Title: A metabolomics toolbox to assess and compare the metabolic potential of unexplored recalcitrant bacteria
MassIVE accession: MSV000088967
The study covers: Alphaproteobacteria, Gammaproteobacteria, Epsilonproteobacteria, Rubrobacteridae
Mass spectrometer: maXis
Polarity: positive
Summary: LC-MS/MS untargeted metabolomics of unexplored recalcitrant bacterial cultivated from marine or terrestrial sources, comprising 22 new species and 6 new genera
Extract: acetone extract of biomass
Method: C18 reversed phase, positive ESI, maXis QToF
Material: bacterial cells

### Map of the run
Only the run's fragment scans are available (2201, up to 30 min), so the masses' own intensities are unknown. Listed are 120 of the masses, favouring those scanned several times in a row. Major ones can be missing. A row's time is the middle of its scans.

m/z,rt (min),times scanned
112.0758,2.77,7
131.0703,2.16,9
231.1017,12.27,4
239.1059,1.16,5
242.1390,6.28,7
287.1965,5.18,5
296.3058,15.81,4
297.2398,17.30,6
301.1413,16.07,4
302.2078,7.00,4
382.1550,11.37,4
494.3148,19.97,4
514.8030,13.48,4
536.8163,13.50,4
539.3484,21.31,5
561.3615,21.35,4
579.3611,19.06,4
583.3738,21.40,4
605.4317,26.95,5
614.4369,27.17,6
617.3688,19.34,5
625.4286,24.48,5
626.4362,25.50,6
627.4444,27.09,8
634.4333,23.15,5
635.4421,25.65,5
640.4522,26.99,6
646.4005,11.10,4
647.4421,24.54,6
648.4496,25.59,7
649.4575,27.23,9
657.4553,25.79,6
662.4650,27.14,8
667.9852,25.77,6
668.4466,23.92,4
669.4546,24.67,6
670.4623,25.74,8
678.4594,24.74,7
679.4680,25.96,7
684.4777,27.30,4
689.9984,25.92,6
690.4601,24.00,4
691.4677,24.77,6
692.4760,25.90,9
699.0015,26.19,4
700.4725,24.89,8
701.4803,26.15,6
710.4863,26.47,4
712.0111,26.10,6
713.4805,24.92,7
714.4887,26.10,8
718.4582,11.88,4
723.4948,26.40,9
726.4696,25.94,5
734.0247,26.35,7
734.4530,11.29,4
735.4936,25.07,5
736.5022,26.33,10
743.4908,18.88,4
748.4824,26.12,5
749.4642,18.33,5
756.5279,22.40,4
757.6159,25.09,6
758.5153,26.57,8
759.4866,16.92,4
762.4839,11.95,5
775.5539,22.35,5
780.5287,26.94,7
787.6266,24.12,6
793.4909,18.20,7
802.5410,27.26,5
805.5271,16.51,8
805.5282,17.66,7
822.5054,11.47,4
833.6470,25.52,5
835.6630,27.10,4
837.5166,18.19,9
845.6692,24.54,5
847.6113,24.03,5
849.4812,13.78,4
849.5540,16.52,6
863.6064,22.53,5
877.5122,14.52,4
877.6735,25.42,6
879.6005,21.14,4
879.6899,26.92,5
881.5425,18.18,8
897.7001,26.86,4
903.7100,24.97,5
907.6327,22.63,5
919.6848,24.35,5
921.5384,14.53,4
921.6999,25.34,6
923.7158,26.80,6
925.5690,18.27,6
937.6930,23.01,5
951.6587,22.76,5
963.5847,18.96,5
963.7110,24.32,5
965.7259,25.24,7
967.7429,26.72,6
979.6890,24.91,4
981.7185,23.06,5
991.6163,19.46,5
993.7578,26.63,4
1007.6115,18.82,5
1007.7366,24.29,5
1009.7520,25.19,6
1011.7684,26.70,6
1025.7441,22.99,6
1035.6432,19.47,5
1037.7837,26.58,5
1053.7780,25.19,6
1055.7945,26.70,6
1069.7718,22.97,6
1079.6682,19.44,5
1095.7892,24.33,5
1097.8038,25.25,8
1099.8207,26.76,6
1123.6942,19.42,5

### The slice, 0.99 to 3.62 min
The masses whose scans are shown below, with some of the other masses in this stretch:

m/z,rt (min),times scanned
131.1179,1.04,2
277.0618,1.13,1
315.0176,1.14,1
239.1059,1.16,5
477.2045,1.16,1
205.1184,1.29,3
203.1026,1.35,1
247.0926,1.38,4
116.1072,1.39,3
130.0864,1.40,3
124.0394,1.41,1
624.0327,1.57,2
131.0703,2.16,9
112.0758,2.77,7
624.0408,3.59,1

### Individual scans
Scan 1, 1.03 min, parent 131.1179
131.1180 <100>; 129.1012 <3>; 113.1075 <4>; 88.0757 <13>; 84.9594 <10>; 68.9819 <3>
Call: Likely 1-Piperazineethanol, OCCN1CCNCC1 (C6H14N2O, [M+H]+). Estimated probability 0.75.
Peak formulas, by exact mass:
131.1180 precursor
113.1075 C6H13N2+ loss of H2O
88.0757 C4H10NO+ loss of C2H5N
Ranked candidates for C6H14N2O [M+H]+:
1-Piperazineethanol, OCCN1CCNCC1 (75%)
other (25%)

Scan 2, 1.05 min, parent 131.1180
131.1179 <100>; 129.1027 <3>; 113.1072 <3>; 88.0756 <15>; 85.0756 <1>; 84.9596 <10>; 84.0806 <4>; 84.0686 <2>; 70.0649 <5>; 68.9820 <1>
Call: The ion is C6H15N2O+. Estimated probability 1.00. Class: Diazinanes. Possibly formed in the source.
Peak formulas, by exact mass:
131.1179 precursor
113.1072 C6H13N2+ loss of H2O
88.0756 C4H10NO+ loss of C2H5N
85.0756 C4H9N2+ loss of C2H6O
84.0806 C5H10N+ loss of CH5NO
70.0649 C4H8N+ loss of C2H7NO

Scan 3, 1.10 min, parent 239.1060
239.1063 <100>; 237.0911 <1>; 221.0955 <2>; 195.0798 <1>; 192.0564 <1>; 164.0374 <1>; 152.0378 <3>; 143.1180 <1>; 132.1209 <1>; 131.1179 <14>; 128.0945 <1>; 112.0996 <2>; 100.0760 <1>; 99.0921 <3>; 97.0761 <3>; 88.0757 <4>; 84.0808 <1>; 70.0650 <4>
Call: Putatively 4-(2-Hydroxyethyl)-1-piperazineethanesulfonic acid (C8H18N2O4S, [M+H]+): O=S(=O)([O-])CCN1CC[NH+](CCO)CC1 A positional isomer or stereoisomer could give the same spectrum. Belongs to Organoheterocyclic compounds / Diazinanes.
Peak formulas, by exact mass:
239.1063 precursor
221.0955 C8H17N2O3S+ loss of H2O
195.0798 C6H15N2O3S+ loss of C2H4O
164.0374 C5H10NO3S+ loss of C3H9NO
152.0378 C4H10NO3S+ loss of C4H9NO
143.1180 C7H15N2O+ loss of CH4O3S
131.1179 C6H15N2O+ loss of C2H4O3S
100.0760 C5H10NO+ loss of C3H9NO3S
99.0921 C5H11N2+ loss of C3H8O4S
97.0761 C5H9N2+
88.0757 C4H10NO+ loss of C4H9NO3S
84.0808 C5H10N+ loss of C3H9NO4S
70.0650 C4H8N+ loss of C4H11NO4S

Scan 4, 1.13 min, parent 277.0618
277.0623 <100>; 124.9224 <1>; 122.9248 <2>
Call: Appears at about the same time as scan 3, and together they fit one molecule, C8H18N2O4S, as [M+H]+ there and [M+K]+ here. That would make the ion C8H18KN2O4S+.

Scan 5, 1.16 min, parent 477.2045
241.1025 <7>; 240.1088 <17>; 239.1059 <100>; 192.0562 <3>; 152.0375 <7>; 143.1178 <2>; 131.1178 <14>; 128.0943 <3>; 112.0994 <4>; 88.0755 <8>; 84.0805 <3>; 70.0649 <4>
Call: Appears at about the same time as scan 3, and together they fit one molecule, C8H18N2O4S, as [M+H]+ there and [2M+H]+ here. So this ion is probably C16H37N4O8S2+.
Peak formulas, by exact mass:
241.1025 C7H17N2O7+
152.0375 C4H10NO3S+
131.1178 C6H15N2O+
88.0755 C4H10NO+

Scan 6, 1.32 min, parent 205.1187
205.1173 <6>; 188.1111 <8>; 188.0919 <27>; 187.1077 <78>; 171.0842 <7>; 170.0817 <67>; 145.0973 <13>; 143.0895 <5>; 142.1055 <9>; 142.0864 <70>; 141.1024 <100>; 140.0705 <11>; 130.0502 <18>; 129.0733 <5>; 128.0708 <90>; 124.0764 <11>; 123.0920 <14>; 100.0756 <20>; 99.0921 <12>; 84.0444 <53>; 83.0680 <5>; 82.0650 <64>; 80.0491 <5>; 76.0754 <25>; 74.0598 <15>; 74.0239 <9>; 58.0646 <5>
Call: Ion C8H17N2O4+, likely [M+H]+ of C8H16N2O4; structure open. Estimated probability 0.96. Class: Carboxylic acids and derivatives.
Peak formulas, by exact mass:
205.1173 precursor
188.0919 C8H14NO4+ loss of NH3
187.1077 C8H15N2O3+ loss of H2O
170.0817 C8H12NO3+ loss of H2O + NH3
145.0973 C6H13N2O2+ loss of C2H4O2
142.0864 C7H12NO2+ loss of CH5NO2
141.1024 C7H13N2O+ loss of CH2O2 + H2O
140.0705 C7H10NO2+
130.0502 C5H8NO3+ loss of C3H9NO
128.0708 C6H10NO2+ loss of C2H7NO2
124.0764 C7H10NO+
123.0920 C7H11N2+
100.0756 C5H10NO+ loss of C3H7NO3
99.0921 C5H11N2+ loss of C3H6O4
84.0444 C4H6NO+ loss of C4H11NO3
82.0650 C5H8N+ loss of C3H9NO4
80.0491 C5H6N+
76.0754 C3H10NO+ loss of C5H7NO3
74.0598 C3H8NO+ loss of C5H9NO3
74.0239 C2H4NO2+ loss of C6H13NO2
58.0646 C3H8N+ loss of C5H9NO4
Ranked candidates for C8H16N2O4 [M+H]+:
N6-Acetyl-5S-hydroxy-lysine, CC(=O)NCC(O)CCC(N)C(=O)O (33%)
other (67%)

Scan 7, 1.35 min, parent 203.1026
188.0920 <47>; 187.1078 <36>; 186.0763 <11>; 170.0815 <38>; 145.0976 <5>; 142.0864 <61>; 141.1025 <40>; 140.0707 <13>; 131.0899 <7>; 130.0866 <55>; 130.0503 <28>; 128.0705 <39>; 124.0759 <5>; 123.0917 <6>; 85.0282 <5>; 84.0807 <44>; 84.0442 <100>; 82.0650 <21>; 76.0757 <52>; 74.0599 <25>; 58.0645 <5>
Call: The ion is C8H15N2O4+. Estimated probability 0.98. Class: Carboxylic acids and derivatives.
Peak formulas, by exact mass:
186.0763 C8H12NO4+ loss of NH3
145.0976 C6H13N2O2+ loss of C2H2O2
142.0864 C7H12NO2+ loss of CH3NO2
141.1025 C7H13N2O+ loss of CH2O3
140.0707 C7H10NO2+ loss of CH5NO2
130.0866 C6H12NO2+ loss of C2H3NO2
130.0503 C5H8NO3+ loss of C3H7NO
128.0705 C6H10NO2+ loss of C2H5NO2
124.0759 C7H10NO+ loss of CH5NO3
123.0917 C7H11N2+ loss of CH4O4
85.0282 C4H5O2+ loss of C4H10N2O2
84.0807 C5H10N+ loss of C3H5NO4
84.0442 C4H6NO+ loss of C4H9NO3
82.0650 C5H8N+ loss of C3H7NO4
76.0757 C3H10NO+ loss of C5H5NO3
74.0599 C3H8NO+ loss of C5H7NO3
58.0645 C3H8N+ loss of C5H7NO4

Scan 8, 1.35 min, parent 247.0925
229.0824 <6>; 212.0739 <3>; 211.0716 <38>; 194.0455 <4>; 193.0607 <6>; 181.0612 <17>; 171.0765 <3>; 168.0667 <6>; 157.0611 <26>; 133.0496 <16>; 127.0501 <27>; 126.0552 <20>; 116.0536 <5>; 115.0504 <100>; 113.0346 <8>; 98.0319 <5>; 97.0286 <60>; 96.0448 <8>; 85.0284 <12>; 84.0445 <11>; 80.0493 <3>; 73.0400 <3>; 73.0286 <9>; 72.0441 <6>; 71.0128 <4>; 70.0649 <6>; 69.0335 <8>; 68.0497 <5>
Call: [M+H]+ of C9H14N2O6; best candidate, uncertain: 5,6-Dihydrouridine, O=C1CCN(C2OC(CO)C(O)C2O)C(=O)N1. Estimated probability 0.56.
Peak formulas, by exact mass:
229.0824 C9H13N2O5+ loss of H2O
211.0716 C9H11N2O4+ loss of 2 H2O
193.0607 C9H9N2O3+ loss of 3 H2O
181.0612 C8H9N2O3+
157.0611 C6H9N2O3+ loss of C3H6O3
133.0496 C5H9O4+ loss of C4H6N2O2
127.0501 C5H7N2O2+ loss of C4H8O4
126.0552 C6H8NO2+ loss of C3H7NO4
115.0504 C4H7N2O2+ loss of C5H8O4
113.0346 C4H5N2O2+ loss of C5H10O4
97.0286 C5H5O2+ loss of C4H10N2O4
96.0448 C5H6NO+ loss of C4H9NO5
85.0284 C4H5O2+ loss of C5H10N2O4
84.0445 C4H6NO+ loss of C5H9NO5
73.0286 C3H5O2+ loss of C6H10N2O4
72.0441 C3H6NO+ loss of C6H9NO5
70.0649 C4H8N+ loss of C5H7NO6
69.0335 C4H5O+ loss of C5H10N2O5
68.0497 C4H6N+ loss of C5H9NO6
Ranked candidates for C9H14N2O6 [M+H]+:
5,6-Dihydrouridine, O=C1CCN(C2OC(CO)C(O)C2O)C(=O)N1 (56%)
other (44%)

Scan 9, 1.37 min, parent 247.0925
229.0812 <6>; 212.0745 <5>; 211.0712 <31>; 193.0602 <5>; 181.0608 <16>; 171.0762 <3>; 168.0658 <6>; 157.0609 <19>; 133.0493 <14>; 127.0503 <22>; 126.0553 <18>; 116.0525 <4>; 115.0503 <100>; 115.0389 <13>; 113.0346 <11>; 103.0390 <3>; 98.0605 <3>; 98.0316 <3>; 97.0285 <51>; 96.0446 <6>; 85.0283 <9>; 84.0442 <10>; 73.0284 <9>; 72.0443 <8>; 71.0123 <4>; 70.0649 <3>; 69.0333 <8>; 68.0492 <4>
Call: [M+H]+ of C9H14N2O6; best candidate, uncertain: 5,6-Dihydrouridine, O=C1CCN(C2OC(CO)C(O)C2O)C(=O)N1. Estimated probability 0.56.
Peak formulas, by exact mass:
229.0812 C9H13N2O5+ loss of H2O
211.0712 C9H11N2O4+ loss of 2 H2O
193.0602 C9H9N2O3+ loss of 3 H2O
181.0608 C8H9N2O3+
168.0658 C8H10NO3+ loss of CH5NO3
157.0609 C6H9N2O3+ loss of C3H6O3
133.0493 C5H9O4+ loss of C4H6N2O2
127.0503 C5H7N2O2+ loss of C4H8O4
126.0553 C6H8NO2+ loss of C3H7NO4
115.0503 C4H7N2O2+ loss of C5H8O4
115.0389 C5H7O3+ loss of C4H8N2O3
113.0346 C4H5N2O2+ loss of C5H10O4
97.0285 C5H5O2+ loss of C4H10N2O4
96.0446 C5H6NO+ loss of C4H9NO5
85.0283 C4H5O2+ loss of C5H10N2O4
84.0442 C4H6NO+ loss of C5H9NO5
73.0284 C3H5O2+ loss of C6H10N2O4
72.0443 C3H6NO+ loss of C6H9NO5
69.0333 C4H5O+ loss of C5H10N2O5
68.0492 C4H6N+ loss of C5H9NO6
Ranked candidates for C9H14N2O6 [M+H]+:
5,6-Dihydrouridine, O=C1CCN(C2OC(CO)C(O)C2O)C(=O)N1 (56%)
other (44%)

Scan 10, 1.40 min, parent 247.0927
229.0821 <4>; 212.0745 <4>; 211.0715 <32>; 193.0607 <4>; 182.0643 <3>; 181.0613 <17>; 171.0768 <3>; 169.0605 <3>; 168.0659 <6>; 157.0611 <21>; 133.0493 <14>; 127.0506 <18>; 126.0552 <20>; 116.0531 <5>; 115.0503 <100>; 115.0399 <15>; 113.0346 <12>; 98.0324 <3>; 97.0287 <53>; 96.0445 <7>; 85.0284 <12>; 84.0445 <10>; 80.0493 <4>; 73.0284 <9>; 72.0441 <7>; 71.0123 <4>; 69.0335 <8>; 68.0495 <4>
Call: [M+H]+ of C9H14N2O6; best candidate, uncertain: 5,6-Dihydrouridine, O=C1CCN(C2OC(CO)C(O)C2O)C(=O)N1. Estimated probability 0.56.
Peak formulas, by exact mass:
229.0821 C9H13N2O5+ loss of H2O
211.0715 C9H11N2O4+ loss of 2 H2O
193.0607 C9H9N2O3+ loss of 3 H2O
181.0613 C8H9N2O3+
168.0659 C8H10NO3+ loss of CH5NO3
157.0611 C6H9N2O3+ loss of C3H6O3
133.0493 C5H9O4+ loss of C4H6N2O2
127.0506 C5H7N2O2+ loss of C4H8O4
126.0552 C6H8NO2+ loss of C3H7NO4
115.0503 C4H7N2O2+ loss of C5H8O4
115.0399 C5H7O3+ loss of C4H8N2O3
113.0346 C4H5N2O2+ loss of C5H10O4
97.0287 C5H5O2+ loss of C4H10N2O4
96.0445 C5H6NO+ loss of C4H9NO5
85.0284 C4H5O2+ loss of C5H10N2O4
84.0445 C4H6NO+ loss of C5H9NO5
73.0284 C3H5O2+ loss of C6H10N2O4
72.0441 C3H6NO+ loss of C6H9NO5
71.0123 C3H3O2+ loss of C6H12N2O4
69.0335 C4H5O+ loss of C5H10N2O5
Ranked candidates for C9H14N2O6 [M+H]+:
5,6-Dihydrouridine, O=C1CCN(C2OC(CO)C(O)C2O)C(=O)N1 (56%)
other (44%)

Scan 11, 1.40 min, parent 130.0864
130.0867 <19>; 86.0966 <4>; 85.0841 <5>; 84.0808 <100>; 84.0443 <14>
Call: Ion C6H12NO2+, likely [M+H]+ of C6H11NO2; structure open. Estimated probability 0.98. Class: Carboxylic acids and derivatives.
Peak formulas, by exact mass:
130.0867 precursor
84.0808 C5H10N+ loss of CH2O2
84.0443 C4H6NO+ loss of C2H6O
Ranked candidates for C6H11NO2 [M+H]+:
Pipecolic acid, O=C(O)C1CCCCN1 (34%)
other (66%)

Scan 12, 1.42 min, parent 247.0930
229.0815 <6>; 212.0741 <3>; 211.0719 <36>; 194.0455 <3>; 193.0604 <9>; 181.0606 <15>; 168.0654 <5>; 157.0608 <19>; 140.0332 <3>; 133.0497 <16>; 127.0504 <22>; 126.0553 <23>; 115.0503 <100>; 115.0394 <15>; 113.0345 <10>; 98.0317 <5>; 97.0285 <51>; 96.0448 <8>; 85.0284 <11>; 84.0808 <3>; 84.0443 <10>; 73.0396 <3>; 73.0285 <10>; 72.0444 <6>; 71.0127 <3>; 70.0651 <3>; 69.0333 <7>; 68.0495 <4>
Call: [M+H]+ of C9H14N2O6; best candidate, uncertain: 5,6-Dihydrouridine, O=C1CCN(C2OC(CO)C(O)C2O)C(=O)N1. Estimated probability 0.56.
Peak formulas, by exact mass:
229.0815 C9H13N2O5+ loss of H2O
211.0719 C9H11N2O4+ loss of 2 H2O
193.0604 C9H9N2O3+ loss of 3 H2O
181.0606 C8H9N2O3+
168.0654 C8H10NO3+ loss of CH5NO3
157.0608 C6H9N2O3+ loss of C3H6O3
133.0497 C5H9O4+ loss of C4H6N2O2
127.0504 C5H7N2O2+ loss of C4H8O4
126.0553 C6H8NO2+ loss of C3H7NO4
115.0503 C4H7N2O2+ loss of C5H8O4
115.0394 C5H7O3+ loss of C4H8N2O3
113.0345 C4H5N2O2+ loss of C5H10O4
97.0285 C5H5O2+ loss of C4H10N2O4
96.0448 C5H6NO+ loss of C4H9NO5
85.0284 C4H5O2+ loss of C5H10N2O4
84.0443 C4H6NO+ loss of C5H9NO5
73.0285 C3H5O2+ loss of C6H10N2O4
72.0444 C3H6NO+ loss of C6H9NO5
69.0333 C4H5O+ loss of C5H10N2O5
68.0495 C4H6N+ loss of C5H9NO6
Ranked candidates for C9H14N2O6 [M+H]+:
5,6-Dihydrouridine, O=C1CCN(C2OC(CO)C(O)C2O)C(=O)N1 (56%)
other (44%)

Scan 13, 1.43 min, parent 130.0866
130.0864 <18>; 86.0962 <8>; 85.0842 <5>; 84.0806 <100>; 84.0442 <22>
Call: [M+H]+ of C6H11NO2; best candidate, uncertain: Pipecolic acid, O=C(O)C1CCCCN1. Estimated probability 0.69. Class: Carboxylic acids and derivatives.
Peak formulas, by exact mass:
130.0864 precursor
86.0962 C5H12N+ loss of CO2
84.0806 C5H10N+ loss of CH2O2
84.0442 C4H6NO+ loss of C2H6O
Ranked candidates for C6H11NO2 [M+H]+:
Pipecolic acid, O=C(O)C1CCCCN1 (69%)
other (31%)

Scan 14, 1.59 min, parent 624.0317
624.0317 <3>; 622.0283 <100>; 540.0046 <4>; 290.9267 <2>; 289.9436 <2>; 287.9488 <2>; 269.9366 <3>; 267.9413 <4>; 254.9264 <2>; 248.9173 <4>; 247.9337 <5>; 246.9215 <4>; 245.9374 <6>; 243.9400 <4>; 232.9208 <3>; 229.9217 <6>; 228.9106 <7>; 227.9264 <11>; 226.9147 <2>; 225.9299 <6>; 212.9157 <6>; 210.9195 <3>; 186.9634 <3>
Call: Likely inorganic or metal-containing ion. Estimated probability 0.80.

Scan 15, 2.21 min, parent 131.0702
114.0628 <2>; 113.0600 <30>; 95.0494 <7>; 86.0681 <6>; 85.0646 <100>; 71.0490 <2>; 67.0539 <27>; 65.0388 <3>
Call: Ion C6H11O3+, likely [M+H]+ of C6H10O3; structure open. Estimated probability 0.96.
Peak formulas, by exact mass:
113.0600 C6H9O2+ loss of H2O
95.0494 C6H7O+ loss of 2 H2O
85.0646 C5H9O+ loss of CH2O2
67.0539 C5H7+ loss of CH2O2 + H2O

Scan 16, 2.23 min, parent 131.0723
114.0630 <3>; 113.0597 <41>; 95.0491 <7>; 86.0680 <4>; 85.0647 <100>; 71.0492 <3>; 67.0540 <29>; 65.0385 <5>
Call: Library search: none. No confident formula. Fragments with one fitting formula: 67.0540 C5H7+.

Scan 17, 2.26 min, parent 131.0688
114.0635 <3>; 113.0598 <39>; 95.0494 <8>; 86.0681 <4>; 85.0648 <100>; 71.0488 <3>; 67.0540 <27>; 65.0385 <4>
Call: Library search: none. No confident formula. Fragments with one fitting formula: 113.0598 C6H9O2+, 85.0648 C5H9O+, 67.0540 C5H7+.

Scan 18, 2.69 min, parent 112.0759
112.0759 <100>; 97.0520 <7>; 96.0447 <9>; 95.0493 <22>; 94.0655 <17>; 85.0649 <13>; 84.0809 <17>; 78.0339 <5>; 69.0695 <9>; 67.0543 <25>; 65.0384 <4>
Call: Best ion formula, uncertain: C6H10NO+. This scan alone may not settle the call. Estimated probability 0.89.
Peak formulas, by exact mass:
112.0759 precursor
96.0447 C5H6NO+ loss of CH4
95.0493 C6H7O+ loss of NH3
94.0655 C6H8N+ loss of H2O
85.0649 C5H9O+ loss of HCN
84.0809 C5H10N+ loss of CO
78.0339 C5H4N+
69.0695 C5H9+ loss of HNCO
67.0543 C5H7+ loss of CH3NO
65.0384 C5H5+ loss of CH5NO

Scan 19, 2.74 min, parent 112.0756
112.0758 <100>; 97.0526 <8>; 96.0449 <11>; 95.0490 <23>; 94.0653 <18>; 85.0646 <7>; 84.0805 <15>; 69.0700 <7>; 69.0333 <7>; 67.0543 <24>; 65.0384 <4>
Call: Ion C6H10NO+, likely [M+H]+ of C6H9NO; structure open. This scan alone may not settle the call. Estimated probability 0.77.
Peak formulas, by exact mass:
112.0758 precursor
96.0449 C5H6NO+ loss of CH4
95.0490 C6H7O+ loss of NH3
94.0653 C6H8N+ loss of H2O
85.0646 C5H9O+ loss of HCN
84.0805 C5H10N+ loss of CO
69.0700 C5H9+ loss of HNCO
69.0333 C4H5O+ loss of C2H5N
67.0543 C5H7+ loss of CH3NO
65.0384 C5H5+ loss of CH5NO
Ranked candidates for C6H9NO [M+H]+:
5-methyl-2,3-dihydro-1H-pyridin-6-one, CC1=CCCNC1=O (4%)
4-ethylidenepyrrolidin-2-one, CC=C1CNC(=O)C1 (3%)
4-methyl-2,3-dihydro-1H-pyridin-6-one, CC1=CC(=O)NCC1 (3%)
other (90%)

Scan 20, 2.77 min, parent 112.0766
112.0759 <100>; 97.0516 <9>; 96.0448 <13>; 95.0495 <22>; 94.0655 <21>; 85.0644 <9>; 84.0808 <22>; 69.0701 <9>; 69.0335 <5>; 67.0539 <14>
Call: Ion C6H10NO+, likely [M+H]+ of C6H9NO; structure open. Estimated probability 0.83.
Peak formulas, by exact mass:
112.0759 precursor
96.0448 C5H6NO+ loss of CH4
95.0495 C6H7O+ loss of NH3
94.0655 C6H8N+ loss of H2O
85.0644 C5H9O+ loss of HCN
84.0808 C5H10N+ loss of CO
69.0701 C5H9+ loss of HNCO
69.0335 C4H5O+ loss of C2H5N
67.0539 C5H7+ loss of CH3NO
Ranked candidates for C6H9NO [M+H]+:
5-methyl-2,3-dihydro-1H-pyridin-6-one, CC1=CCCNC1=O (5%)
4-ethylidenepyrrolidin-2-one, CC=C1CNC(=O)C1 (4%)
4-methyl-2,3-dihydro-1H-pyridin-6-one, CC1=CC(=O)NCC1 (3%)
other (88%)

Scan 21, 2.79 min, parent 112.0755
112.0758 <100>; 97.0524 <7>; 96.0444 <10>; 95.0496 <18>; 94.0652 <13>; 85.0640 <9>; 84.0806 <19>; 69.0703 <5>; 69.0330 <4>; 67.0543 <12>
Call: Best ion formula, uncertain: C6H10NO+. This scan alone may not settle the call. Estimated probability 0.89.
Peak formulas, by exact mass:
112.0758 precursor
96.0444 C5H6NO+ loss of CH4
95.0496 C6H7O+ loss of NH3
94.0652 C6H8N+ loss of H2O
85.0640 C5H9O+ loss of HCN
84.0806 C5H10N+ loss of CO
69.0703 C5H9+ loss of HNCO
69.0330 C4H5O+ loss of C2H5N
67.0543 C5H7+ loss of CH3NO

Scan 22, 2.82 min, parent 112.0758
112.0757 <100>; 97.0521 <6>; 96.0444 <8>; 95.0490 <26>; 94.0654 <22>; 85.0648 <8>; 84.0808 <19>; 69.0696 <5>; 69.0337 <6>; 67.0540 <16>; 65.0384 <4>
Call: Best ion formula, uncertain: C6H10NO+. This scan alone may not settle the call. Estimated probability 0.89.
Peak formulas, by exact mass:
112.0757 precursor
96.0444 C5H6NO+ loss of CH4
95.0490 C6H7O+ loss of NH3
94.0654 C6H8N+ loss of H2O
85.0648 C5H9O+ loss of HCN
84.0808 C5H10N+ loss of CO
69.0696 C5H9+ loss of HNCO
69.0337 C4H5O+ loss of C2H5N
67.0540 C5H7+ loss of CH3NO
65.0384 C5H5+ loss of CH5NO

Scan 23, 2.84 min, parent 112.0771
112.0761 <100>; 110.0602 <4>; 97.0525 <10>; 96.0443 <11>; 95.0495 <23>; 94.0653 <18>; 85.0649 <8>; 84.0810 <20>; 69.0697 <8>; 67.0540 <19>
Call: Ion C6H10NO+, likely [M+H]+ of C6H9NO; structure open. Estimated probability 0.83.
Peak formulas, by exact mass:
112.0761 precursor
96.0443 C5H6NO+ loss of CH4
95.0495 C6H7O+ loss of NH3
94.0653 C6H8N+ loss of H2O
85.0649 C5H9O+ loss of HCN
84.0810 C5H10N+ loss of CO
69.0697 C5H9+ loss of HNCO
67.0540 C5H7+ loss of CH3NO
Ranked candidates for C6H9NO [M+H]+:
5-methyl-2,3-dihydro-1H-pyridin-6-one, CC1=CCCNC1=O (5%)
4-ethylidenepyrrolidin-2-one, CC=C1CNC(=O)C1 (4%)
4-methyl-2,3-dihydro-1H-pyridin-6-one, CC1=CC(=O)NCC1 (3%)
other (88%)

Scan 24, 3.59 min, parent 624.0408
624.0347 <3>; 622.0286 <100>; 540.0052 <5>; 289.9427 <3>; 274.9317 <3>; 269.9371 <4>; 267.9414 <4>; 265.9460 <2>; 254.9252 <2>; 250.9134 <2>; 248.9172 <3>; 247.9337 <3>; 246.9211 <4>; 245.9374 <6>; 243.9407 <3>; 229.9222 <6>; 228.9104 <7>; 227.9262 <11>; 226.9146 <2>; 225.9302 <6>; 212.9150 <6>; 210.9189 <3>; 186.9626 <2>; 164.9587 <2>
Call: Likely inorganic or metal-containing ion. Estimated probability 0.80.

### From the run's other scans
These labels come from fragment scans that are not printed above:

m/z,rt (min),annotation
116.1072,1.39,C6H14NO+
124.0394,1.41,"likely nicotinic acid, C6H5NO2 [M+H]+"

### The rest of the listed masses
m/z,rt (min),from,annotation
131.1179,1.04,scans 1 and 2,"likely 1-Piperazineethanol, C6H14N2O [M+H]+, usually a lab contaminant"
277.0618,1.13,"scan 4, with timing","probably [M+K]+ of the molecule that gives 239.1059 (C8H18N2O4S), usually a lab contaminant"
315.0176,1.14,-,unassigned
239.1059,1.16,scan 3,"putatively 4-(2-Hydroxyethyl)-1-piperazineethanesulfonic acid, C8H18N2O4S [M+H]+, usually a lab contaminant"
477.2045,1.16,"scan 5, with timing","probably [2M+H]+ of the molecule that gives 239.1059 (C8H18N2O4S), usually a lab contaminant"
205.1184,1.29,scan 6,probably C8H16N2O4 [M+H]+
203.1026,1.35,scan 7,C8H15N2O4+
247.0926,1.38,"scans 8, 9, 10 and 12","tentatively 5,6-Dihydrouridine, C9H14N2O6 [M+H]+"
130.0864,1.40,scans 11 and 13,"tentatively Pipecolic acid, C6H11NO2 [M+H]+"
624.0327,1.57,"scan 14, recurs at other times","probably an inorganic or metal-containing ion (perhaps background, or a peak's tail)"
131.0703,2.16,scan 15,probably C6H10O3 [M+H]+
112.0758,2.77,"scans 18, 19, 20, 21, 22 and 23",probably C6H9NO [M+H]+
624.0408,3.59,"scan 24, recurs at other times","probably an inorganic or metal-containing ion (perhaps background, or a peak's tail)"

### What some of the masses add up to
- At 1.16 min, 3 masses probably come from one molecule, putatively 4-(2-Hydroxyethyl)-1-piperazineethanesulfonic acid (C8H18N2O4S), usually a lab contaminant: 239.1059 [M+H]+, 277.0618 [M+K]+ and 477.2045 [2M+H]+.